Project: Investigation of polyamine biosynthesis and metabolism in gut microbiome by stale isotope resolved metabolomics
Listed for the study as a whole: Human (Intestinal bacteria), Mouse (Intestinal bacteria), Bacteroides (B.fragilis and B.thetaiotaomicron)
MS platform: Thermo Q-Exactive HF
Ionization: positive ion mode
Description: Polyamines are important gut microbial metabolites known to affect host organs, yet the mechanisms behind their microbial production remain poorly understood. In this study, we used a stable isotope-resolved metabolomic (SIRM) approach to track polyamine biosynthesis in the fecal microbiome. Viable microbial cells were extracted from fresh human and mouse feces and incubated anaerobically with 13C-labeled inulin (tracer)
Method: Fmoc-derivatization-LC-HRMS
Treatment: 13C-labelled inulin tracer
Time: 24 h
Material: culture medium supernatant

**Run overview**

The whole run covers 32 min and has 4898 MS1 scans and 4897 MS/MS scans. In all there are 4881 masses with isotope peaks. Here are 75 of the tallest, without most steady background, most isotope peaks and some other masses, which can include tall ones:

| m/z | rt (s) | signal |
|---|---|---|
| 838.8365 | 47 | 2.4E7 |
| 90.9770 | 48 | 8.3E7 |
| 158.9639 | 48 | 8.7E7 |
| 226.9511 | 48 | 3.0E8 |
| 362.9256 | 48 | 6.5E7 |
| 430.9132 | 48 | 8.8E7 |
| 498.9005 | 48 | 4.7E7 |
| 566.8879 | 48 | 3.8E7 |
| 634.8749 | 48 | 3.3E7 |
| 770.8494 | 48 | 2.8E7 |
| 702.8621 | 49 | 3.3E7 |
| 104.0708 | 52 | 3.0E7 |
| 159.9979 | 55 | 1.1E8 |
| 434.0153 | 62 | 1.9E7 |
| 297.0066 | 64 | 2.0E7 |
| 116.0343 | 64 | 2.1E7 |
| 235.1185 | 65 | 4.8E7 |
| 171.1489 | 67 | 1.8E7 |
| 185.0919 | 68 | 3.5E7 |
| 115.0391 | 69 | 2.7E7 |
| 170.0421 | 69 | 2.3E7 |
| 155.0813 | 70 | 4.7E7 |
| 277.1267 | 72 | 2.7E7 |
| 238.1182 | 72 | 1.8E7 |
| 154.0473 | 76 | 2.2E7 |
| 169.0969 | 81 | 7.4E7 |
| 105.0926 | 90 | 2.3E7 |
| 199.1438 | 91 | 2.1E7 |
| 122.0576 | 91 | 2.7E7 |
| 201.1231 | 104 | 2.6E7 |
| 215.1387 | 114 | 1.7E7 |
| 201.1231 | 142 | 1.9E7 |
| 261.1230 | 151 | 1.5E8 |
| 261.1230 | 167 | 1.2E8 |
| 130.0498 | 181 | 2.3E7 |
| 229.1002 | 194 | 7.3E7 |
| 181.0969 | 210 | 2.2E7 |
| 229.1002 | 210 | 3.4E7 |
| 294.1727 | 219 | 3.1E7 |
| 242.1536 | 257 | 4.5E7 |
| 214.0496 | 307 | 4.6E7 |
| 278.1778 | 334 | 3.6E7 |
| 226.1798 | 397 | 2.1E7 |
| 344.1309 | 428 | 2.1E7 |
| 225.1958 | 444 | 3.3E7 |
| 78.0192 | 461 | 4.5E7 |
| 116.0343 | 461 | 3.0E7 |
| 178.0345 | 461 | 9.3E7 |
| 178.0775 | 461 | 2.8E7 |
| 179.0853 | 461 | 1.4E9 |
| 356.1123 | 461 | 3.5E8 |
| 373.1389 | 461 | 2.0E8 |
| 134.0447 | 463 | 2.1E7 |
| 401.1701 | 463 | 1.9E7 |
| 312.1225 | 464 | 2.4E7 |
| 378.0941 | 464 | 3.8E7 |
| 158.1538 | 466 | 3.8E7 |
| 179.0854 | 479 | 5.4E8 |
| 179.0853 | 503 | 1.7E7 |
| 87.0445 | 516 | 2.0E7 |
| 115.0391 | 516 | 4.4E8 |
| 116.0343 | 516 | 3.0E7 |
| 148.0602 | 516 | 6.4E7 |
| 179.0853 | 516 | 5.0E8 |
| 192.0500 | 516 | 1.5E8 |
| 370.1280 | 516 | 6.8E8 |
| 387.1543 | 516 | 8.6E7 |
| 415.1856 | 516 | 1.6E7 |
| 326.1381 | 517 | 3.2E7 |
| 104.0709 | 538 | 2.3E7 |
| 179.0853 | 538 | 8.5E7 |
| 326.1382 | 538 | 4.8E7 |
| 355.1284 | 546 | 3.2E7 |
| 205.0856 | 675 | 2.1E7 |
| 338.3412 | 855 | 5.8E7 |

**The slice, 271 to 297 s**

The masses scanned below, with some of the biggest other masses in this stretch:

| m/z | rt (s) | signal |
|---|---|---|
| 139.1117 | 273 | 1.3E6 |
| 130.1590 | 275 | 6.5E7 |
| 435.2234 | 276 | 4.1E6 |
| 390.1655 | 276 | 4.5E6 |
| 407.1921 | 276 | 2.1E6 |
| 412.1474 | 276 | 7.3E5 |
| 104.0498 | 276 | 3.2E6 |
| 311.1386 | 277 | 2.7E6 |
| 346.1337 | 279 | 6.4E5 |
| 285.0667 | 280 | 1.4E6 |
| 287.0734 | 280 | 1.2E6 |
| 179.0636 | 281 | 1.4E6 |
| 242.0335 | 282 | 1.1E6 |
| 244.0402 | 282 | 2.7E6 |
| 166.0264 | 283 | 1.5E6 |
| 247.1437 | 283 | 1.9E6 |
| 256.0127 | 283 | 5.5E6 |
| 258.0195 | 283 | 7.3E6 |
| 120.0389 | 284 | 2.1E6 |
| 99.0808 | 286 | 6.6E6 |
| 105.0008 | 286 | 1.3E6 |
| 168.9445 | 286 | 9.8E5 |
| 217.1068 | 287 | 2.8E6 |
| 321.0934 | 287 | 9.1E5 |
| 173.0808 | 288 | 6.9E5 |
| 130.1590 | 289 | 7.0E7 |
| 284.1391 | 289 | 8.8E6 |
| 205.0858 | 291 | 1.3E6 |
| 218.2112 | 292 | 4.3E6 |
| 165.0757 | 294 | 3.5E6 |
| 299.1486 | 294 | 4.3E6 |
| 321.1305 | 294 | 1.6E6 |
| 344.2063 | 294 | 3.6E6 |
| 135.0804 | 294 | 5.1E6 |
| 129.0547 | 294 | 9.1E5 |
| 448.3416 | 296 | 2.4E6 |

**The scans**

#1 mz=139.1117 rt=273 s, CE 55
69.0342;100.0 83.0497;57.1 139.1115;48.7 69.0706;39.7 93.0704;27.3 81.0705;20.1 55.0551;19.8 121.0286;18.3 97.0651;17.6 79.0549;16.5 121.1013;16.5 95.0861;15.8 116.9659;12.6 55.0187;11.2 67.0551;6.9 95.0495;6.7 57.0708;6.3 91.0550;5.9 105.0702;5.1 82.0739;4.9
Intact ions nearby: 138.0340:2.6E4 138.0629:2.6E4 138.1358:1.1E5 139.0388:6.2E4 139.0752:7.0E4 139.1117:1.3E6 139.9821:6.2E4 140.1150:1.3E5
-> Likely formula C9H14O ([M+H]+, ion C9H15O+).
Peak formulas, by exact mass: 139.1115 C9H15O+ precursor | 121.1013 C9H13+ | 105.0702 C8H9+ | 97.0651 C6H9O+ | 95.0861 C7H11+ | 95.0495 C6H7O+ | 93.0704 C7H9+ | 91.0550 C7H7+ | 83.0497 C5H7O+ | 81.0705 C6H9+ | 79.0549 C6H7+ | 69.0706 C5H9+ | 69.0342 C4H5O+ | 67.0551 C5H7+ | 57.0708 C4H9+ | 55.0551 C4H7+ | 55.0187 C3H3O+
Candidates for C9H14O [M+H]+, with the chance of each: 3,6-dimethylhept-5-en-1-yn-3-ol, C#CC(C)(O)CC=C(C)C 5% | Isophorone, CC1=CC(=O)CC(C)(C)C1 5% | not listed 90%

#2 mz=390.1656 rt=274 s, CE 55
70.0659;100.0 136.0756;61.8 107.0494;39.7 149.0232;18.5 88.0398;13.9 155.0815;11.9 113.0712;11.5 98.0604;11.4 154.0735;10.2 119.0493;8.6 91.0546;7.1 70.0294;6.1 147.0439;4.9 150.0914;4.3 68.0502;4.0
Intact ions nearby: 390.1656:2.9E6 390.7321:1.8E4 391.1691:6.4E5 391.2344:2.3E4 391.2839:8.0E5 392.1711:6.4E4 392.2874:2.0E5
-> Likely formula C19H23N3O6 ([M+H]+, ion C19H24N3O6+).
Peak formulas, by exact mass: 155.0815 C7H11N2O2+ | 154.0735 C7H10N2O2+• | 150.0914 C9H12NO+ | 149.0232 C8H5O3+ | 147.0439 C9H7O2+ | 136.0756 C8H10NO+ | 119.0493 C8H7O+ | 113.0712 C5H9N2O+ | 107.0494 C7H7O+ | 98.0604 C5H8NO+ | 91.0546 C7H7+ | 88.0398 C3H6NO2+ | 70.0659 C4H8N+ | 70.0294 C3H4NO+ | 68.0502 C4H6N+

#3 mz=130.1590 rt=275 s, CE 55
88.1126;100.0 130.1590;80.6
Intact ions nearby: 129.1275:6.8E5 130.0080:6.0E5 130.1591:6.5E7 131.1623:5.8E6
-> Composition C8H20N+; not identified further. Likely class: Organonitrogen compounds.
Peak formulas, by exact mass: 130.1590 C8H20N+ precursor | 88.1126 C5H14N+

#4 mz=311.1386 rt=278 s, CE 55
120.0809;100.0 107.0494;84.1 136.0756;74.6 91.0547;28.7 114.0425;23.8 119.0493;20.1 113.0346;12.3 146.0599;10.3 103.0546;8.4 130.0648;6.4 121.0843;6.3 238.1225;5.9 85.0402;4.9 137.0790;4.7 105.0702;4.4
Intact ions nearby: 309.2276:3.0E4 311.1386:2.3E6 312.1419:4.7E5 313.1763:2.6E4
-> [M+H]+ of C18H18N2O3; probably cyclo(L-Tyr-Phe), O=C1NC(Cc2ccc(O)cc2)C(=O)NC1Cc1ccccc1 or a near isomer. Likely class: Carboxylic acids and derivatives.
Peak formulas, by exact mass: 238.1225 C16H16NO+ | 146.0599 C9H8NO+ | 136.0756 C8H10NO+ | 130.0648 C9H8N+ | 120.0809 C8H10N+ | 119.0493 C8H7O+ | 113.0346 C4H5N2O2+ | 107.0494 C7H7O+ | 105.0702 C8H9+ | 103.0546 C8H7+ | 91.0547 C7H7+ | 85.0402 C3H5N2O+

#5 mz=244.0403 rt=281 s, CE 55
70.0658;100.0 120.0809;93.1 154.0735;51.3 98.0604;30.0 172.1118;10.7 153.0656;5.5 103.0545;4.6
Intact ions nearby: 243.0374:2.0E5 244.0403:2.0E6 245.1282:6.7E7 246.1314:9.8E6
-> Small ions: 98.0604 C5H8NO+. No confident formula. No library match.

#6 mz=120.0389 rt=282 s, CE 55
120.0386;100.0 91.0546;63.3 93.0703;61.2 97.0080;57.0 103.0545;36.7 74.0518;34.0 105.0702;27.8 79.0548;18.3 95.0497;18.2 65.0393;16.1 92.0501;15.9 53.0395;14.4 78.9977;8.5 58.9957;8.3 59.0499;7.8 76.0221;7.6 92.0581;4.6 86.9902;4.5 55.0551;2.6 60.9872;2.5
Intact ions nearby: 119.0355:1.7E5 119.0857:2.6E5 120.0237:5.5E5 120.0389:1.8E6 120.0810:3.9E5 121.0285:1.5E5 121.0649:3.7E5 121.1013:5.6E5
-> No confident formula. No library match.

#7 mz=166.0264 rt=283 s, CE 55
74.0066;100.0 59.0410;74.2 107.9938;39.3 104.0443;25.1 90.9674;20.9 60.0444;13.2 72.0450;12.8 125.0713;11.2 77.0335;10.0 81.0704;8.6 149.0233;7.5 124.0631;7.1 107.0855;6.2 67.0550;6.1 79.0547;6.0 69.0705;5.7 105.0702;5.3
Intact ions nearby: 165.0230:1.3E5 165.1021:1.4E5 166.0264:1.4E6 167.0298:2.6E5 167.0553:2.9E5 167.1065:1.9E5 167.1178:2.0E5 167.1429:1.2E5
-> Small ions: 149.0233 C8H5O3+. No confident formula. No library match.

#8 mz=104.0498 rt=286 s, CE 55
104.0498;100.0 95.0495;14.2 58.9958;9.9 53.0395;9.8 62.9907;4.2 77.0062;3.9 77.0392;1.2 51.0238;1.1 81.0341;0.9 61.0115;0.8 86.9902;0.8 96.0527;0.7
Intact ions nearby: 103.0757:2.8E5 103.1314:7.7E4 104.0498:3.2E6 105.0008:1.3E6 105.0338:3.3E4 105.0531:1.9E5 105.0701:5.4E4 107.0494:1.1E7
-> Composition C7H6N+; not identified further.

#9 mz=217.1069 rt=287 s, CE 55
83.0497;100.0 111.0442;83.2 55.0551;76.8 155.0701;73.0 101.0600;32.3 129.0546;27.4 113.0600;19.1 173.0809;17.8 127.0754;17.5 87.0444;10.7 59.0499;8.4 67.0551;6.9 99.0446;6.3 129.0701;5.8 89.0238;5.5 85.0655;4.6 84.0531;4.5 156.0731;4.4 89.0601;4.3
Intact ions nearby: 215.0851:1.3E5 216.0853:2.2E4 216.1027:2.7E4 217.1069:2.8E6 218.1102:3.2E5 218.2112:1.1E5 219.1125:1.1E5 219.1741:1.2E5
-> Likely formula C10H16O5 ([M+H]+, ion C10H17O5+).
Peak formulas, by exact mass: 173.0809 C8H13O4+ | 155.0701 C8H11O3+ | 129.0546 C6H9O3+ | 127.0754 C7H11O2+ | 113.0600 C6H9O2+ | 111.0442 C6H7O2+ | 101.0600 C5H9O2+ | 99.0446 C5H7O2+ | 89.0601 C4H9O2+ | 89.0238 C3H5O3+ | 87.0444 C4H7O2+ | 85.0655 C5H9O+ | 83.0497 C5H7O+ | 67.0551 C5H7+ | 59.0499 C3H7O+ | 55.0551 C4H7+

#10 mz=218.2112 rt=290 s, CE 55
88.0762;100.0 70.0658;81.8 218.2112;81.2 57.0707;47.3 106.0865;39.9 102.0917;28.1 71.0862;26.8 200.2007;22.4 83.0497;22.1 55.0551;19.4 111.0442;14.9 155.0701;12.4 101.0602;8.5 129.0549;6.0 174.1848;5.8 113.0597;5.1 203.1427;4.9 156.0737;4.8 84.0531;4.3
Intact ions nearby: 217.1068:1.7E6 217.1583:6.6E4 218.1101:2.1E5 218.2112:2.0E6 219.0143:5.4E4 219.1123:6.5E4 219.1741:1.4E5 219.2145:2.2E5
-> Tentatively 2-[2-hydroxyethyl(octyl)amino]ethanol, CCCCCCCCN(CCO)CCO (C12H27NO2, [M+H]+). Likely class: Organonitrogen compounds.
Peak formulas, by exact mass: 218.2112 C12H28NO2+ precursor | 200.2007 C12H26NO+ | 174.1848 C10H24NO+ | 106.0865 C4H12NO2+ | 102.0917 C5H12NO+ | 101.0602 C5H9O2+ | 88.0762 C4H10NO+ | 83.0497 C5H7O+ | 71.0862 C5H11+ | 70.0658 C4H8N+ | 57.0707 C4H9+ | 55.0551 C4H7+
Candidates, with the chance of each: 2-[2-hydroxyethyl(octyl)amino]ethanol, CCCCCCCCN(CCO)CCO as [M+H]+ 57% | Dodecanoic acid, CCCCCCCCCCCC(=O)O as [M+NH4]+ 7% | not listed 36%

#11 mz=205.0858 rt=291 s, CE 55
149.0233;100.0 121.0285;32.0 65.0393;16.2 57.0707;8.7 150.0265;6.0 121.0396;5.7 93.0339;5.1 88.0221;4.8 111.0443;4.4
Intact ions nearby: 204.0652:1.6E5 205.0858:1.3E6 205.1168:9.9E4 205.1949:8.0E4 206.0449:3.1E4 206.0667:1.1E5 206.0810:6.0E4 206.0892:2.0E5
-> [M+H-H2O]+ of C12H14O4; probably Monobutyl phthalate, CCCCOC(=O)c1ccccc1C(=O)O or a near isomer. Likely class: Benzene and substituted derivatives.
Peak formulas, by exact mass: 149.0233 C8H5O3+ | 121.0285 C7H5O2+ | 111.0443 C6H7O2+ | 93.0339 C6H5O+ | 65.0393 C5H5+ | 57.0707 C4H9+
Candidates for C12H14O4 [M+H-H2O]+, with the chance of each: Monobutyl phthalate, CCCCOC(=O)c1ccccc1C(=O)O 35% | not listed 65%

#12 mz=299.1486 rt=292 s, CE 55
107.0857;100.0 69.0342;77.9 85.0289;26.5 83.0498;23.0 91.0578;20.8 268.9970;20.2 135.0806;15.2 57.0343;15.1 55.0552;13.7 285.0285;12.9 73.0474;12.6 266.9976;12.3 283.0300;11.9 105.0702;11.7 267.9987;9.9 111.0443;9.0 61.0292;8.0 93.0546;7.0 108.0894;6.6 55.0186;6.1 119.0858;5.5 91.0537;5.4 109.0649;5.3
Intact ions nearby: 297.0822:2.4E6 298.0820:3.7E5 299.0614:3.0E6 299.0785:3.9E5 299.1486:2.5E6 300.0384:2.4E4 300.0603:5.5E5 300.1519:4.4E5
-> Likely formula C15H22O6 ([M+H]+, ion C15H23O6+). The spectrum may be mixed.
Peak formulas, by exact mass: 135.0806 C9H11O+ | 119.0858 C9H11+ | 111.0443 C6H7O2+ | 109.0649 C7H9O+ | 107.0857 C8H11+ | 105.0702 C8H9+ | 93.0546 C3H9O3+ | 91.0537 C7H7+ | 85.0289 C4H5O2+ | 83.0498 C5H7O+ | 69.0342 C4H5O+ | 61.0292 C2H5O2+ | 57.0343 C3H5O+ | 55.0552 C4H7+ | 55.0186 C3H3O+

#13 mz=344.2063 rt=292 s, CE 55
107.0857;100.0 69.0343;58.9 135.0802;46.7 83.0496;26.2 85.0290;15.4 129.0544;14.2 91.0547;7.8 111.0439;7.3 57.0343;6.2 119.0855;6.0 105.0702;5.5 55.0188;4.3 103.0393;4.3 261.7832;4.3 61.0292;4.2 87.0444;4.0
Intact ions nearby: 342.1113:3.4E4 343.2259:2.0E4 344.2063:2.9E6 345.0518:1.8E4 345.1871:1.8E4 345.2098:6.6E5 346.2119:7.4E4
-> Likely formula C17H26O6 ([M+NH4]+, ion C17H30NO6+).
Peak formulas, by exact mass: 135.0802 C9H11O+ | 129.0544 C6H9O3+ | 119.0855 C9H11+ | 111.0439 C6H7O2+ | 107.0857 C8H11+ | 105.0702 C8H9+ | 103.0393 C4H7O3+ | 91.0547 C7H7+ | 87.0444 C4H7O2+ | 85.0290 C4H5O2+ | 83.0496 C5H7O+ | 69.0343 C4H5O+ | 61.0292 C2H5O2+ | 57.0343 C3H5O+ | 55.0188 C3H3O+

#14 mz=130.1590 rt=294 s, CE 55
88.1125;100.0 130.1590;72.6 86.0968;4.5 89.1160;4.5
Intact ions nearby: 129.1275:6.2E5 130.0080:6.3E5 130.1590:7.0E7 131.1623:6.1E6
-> Composition C8H20N+; not identified further. Likely class: Organonitrogen compounds.
Peak formulas, by exact mass: 130.1590 C8H20N+ precursor | 88.1125 C5H14N+ | 86.0968 C5H12N+

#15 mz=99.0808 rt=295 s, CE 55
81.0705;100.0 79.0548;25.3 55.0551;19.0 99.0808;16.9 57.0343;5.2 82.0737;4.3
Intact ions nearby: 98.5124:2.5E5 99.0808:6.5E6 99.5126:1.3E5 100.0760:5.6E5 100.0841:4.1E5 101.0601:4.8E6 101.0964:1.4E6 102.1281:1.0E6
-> Likely formula C6H10O ([M+H]+, ion C6H11O+).
Peak formulas, by exact mass: 99.0808 C6H11O+ precursor | 81.0705 C6H9+ | 57.0343 C3H5O+ | 55.0551 C4H7+
Candidates for C6H10O [M+H]+, with the chance of each: Cyclohexanone, O=C1CCCCC1 25% | 3-methylcyclopentanone, CC1CCC(=O)C1 8% | 4-hexen-3-one, CC=CC(=O)CC 7% | not listed 60%

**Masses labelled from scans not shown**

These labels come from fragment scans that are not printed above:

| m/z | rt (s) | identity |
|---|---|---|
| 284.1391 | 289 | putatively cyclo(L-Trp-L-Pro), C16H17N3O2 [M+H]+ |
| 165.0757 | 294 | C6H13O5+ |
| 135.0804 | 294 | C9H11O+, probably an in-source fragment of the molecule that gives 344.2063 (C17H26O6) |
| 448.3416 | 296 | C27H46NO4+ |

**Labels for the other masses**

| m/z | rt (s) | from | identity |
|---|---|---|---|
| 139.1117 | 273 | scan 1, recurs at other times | probably C9H14O [M+H]+ (perhaps background, or a peak's tail) |
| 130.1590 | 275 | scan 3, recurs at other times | C8H20N+ (perhaps background, or a peak's tail) |
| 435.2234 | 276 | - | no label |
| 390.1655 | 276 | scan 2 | probably C19H23N3O6 [M+H]+ |
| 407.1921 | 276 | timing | probably [M+NH4]+ of the molecule that gives 390.1655 (C19H23N3O6) |
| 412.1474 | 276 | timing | probably [M+Na]+ of the molecule that gives 390.1655 (C19H23N3O6) |
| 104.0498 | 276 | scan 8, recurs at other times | probably C7H6N+ (perhaps background, or a peak's tail) |
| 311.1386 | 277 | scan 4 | likely cyclo(L-Tyr-Phe) or an isomer, C18H18N2O3 [M+H]+ |
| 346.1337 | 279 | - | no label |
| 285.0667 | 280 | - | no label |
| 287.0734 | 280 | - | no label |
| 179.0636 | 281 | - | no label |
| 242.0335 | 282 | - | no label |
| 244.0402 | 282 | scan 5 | no label |
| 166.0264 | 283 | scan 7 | no label |
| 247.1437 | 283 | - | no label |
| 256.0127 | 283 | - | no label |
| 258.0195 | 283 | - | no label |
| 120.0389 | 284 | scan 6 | no label |
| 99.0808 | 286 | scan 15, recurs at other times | probably C6H10O [M+H]+ (perhaps background, or a peak's tail) |
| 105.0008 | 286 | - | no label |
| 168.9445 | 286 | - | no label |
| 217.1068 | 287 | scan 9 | probably C10H16O5 [M+H]+ |
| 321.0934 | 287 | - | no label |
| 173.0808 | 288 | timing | probably an in-source fragment of the molecule that gives 217.1068 (C10H16O5) |
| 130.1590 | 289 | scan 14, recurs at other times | C8H20N+ (perhaps background, or a peak's tail) |
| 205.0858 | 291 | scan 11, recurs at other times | likely Monobutyl phthalate or an isomer, C12H14O4 [M+H-H2O]+, usually a lab contaminant (perhaps background, or a peak's tail) |
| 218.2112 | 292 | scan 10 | tentatively 2-[2-hydroxyethyl(octyl)amino]ethanol, C12H27NO2 [M+H]+, usually a lab contaminant |
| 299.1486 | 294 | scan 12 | probably C15H22O6 [M+H]+ (the spectrum may be mixed) |
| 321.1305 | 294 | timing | probably [M+Na]+ of the molecule that gives 299.1486 (C15H22O6) |
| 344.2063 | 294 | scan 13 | probably C17H26O6 [M+NH4]+ |
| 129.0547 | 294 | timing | probably an in-source fragment of the molecule that gives 344.2063 (C17H26O6) |

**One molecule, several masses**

- At 276 s, 3 masses probably come from one molecule, C19H23N3O6: 390.1655 [M+H]+, 412.1474 [M+Na]+ and 407.1921 [M+NH4]+.
- At 287 s, 2 masses probably come from one molecule, C10H16O5: 217.1068 [M+H]+ and 173.0808 fragment.
- At 294 s, 2 masses probably come from one molecule, C15H22O6: 299.1486 [M+H]+ and 321.1305 [M+Na]+.
- At 294 s, 3 masses probably come from one molecule, C17H26O6: 344.2063 [M+NH4]+, 129.0547 fragment and 135.0804 fragment.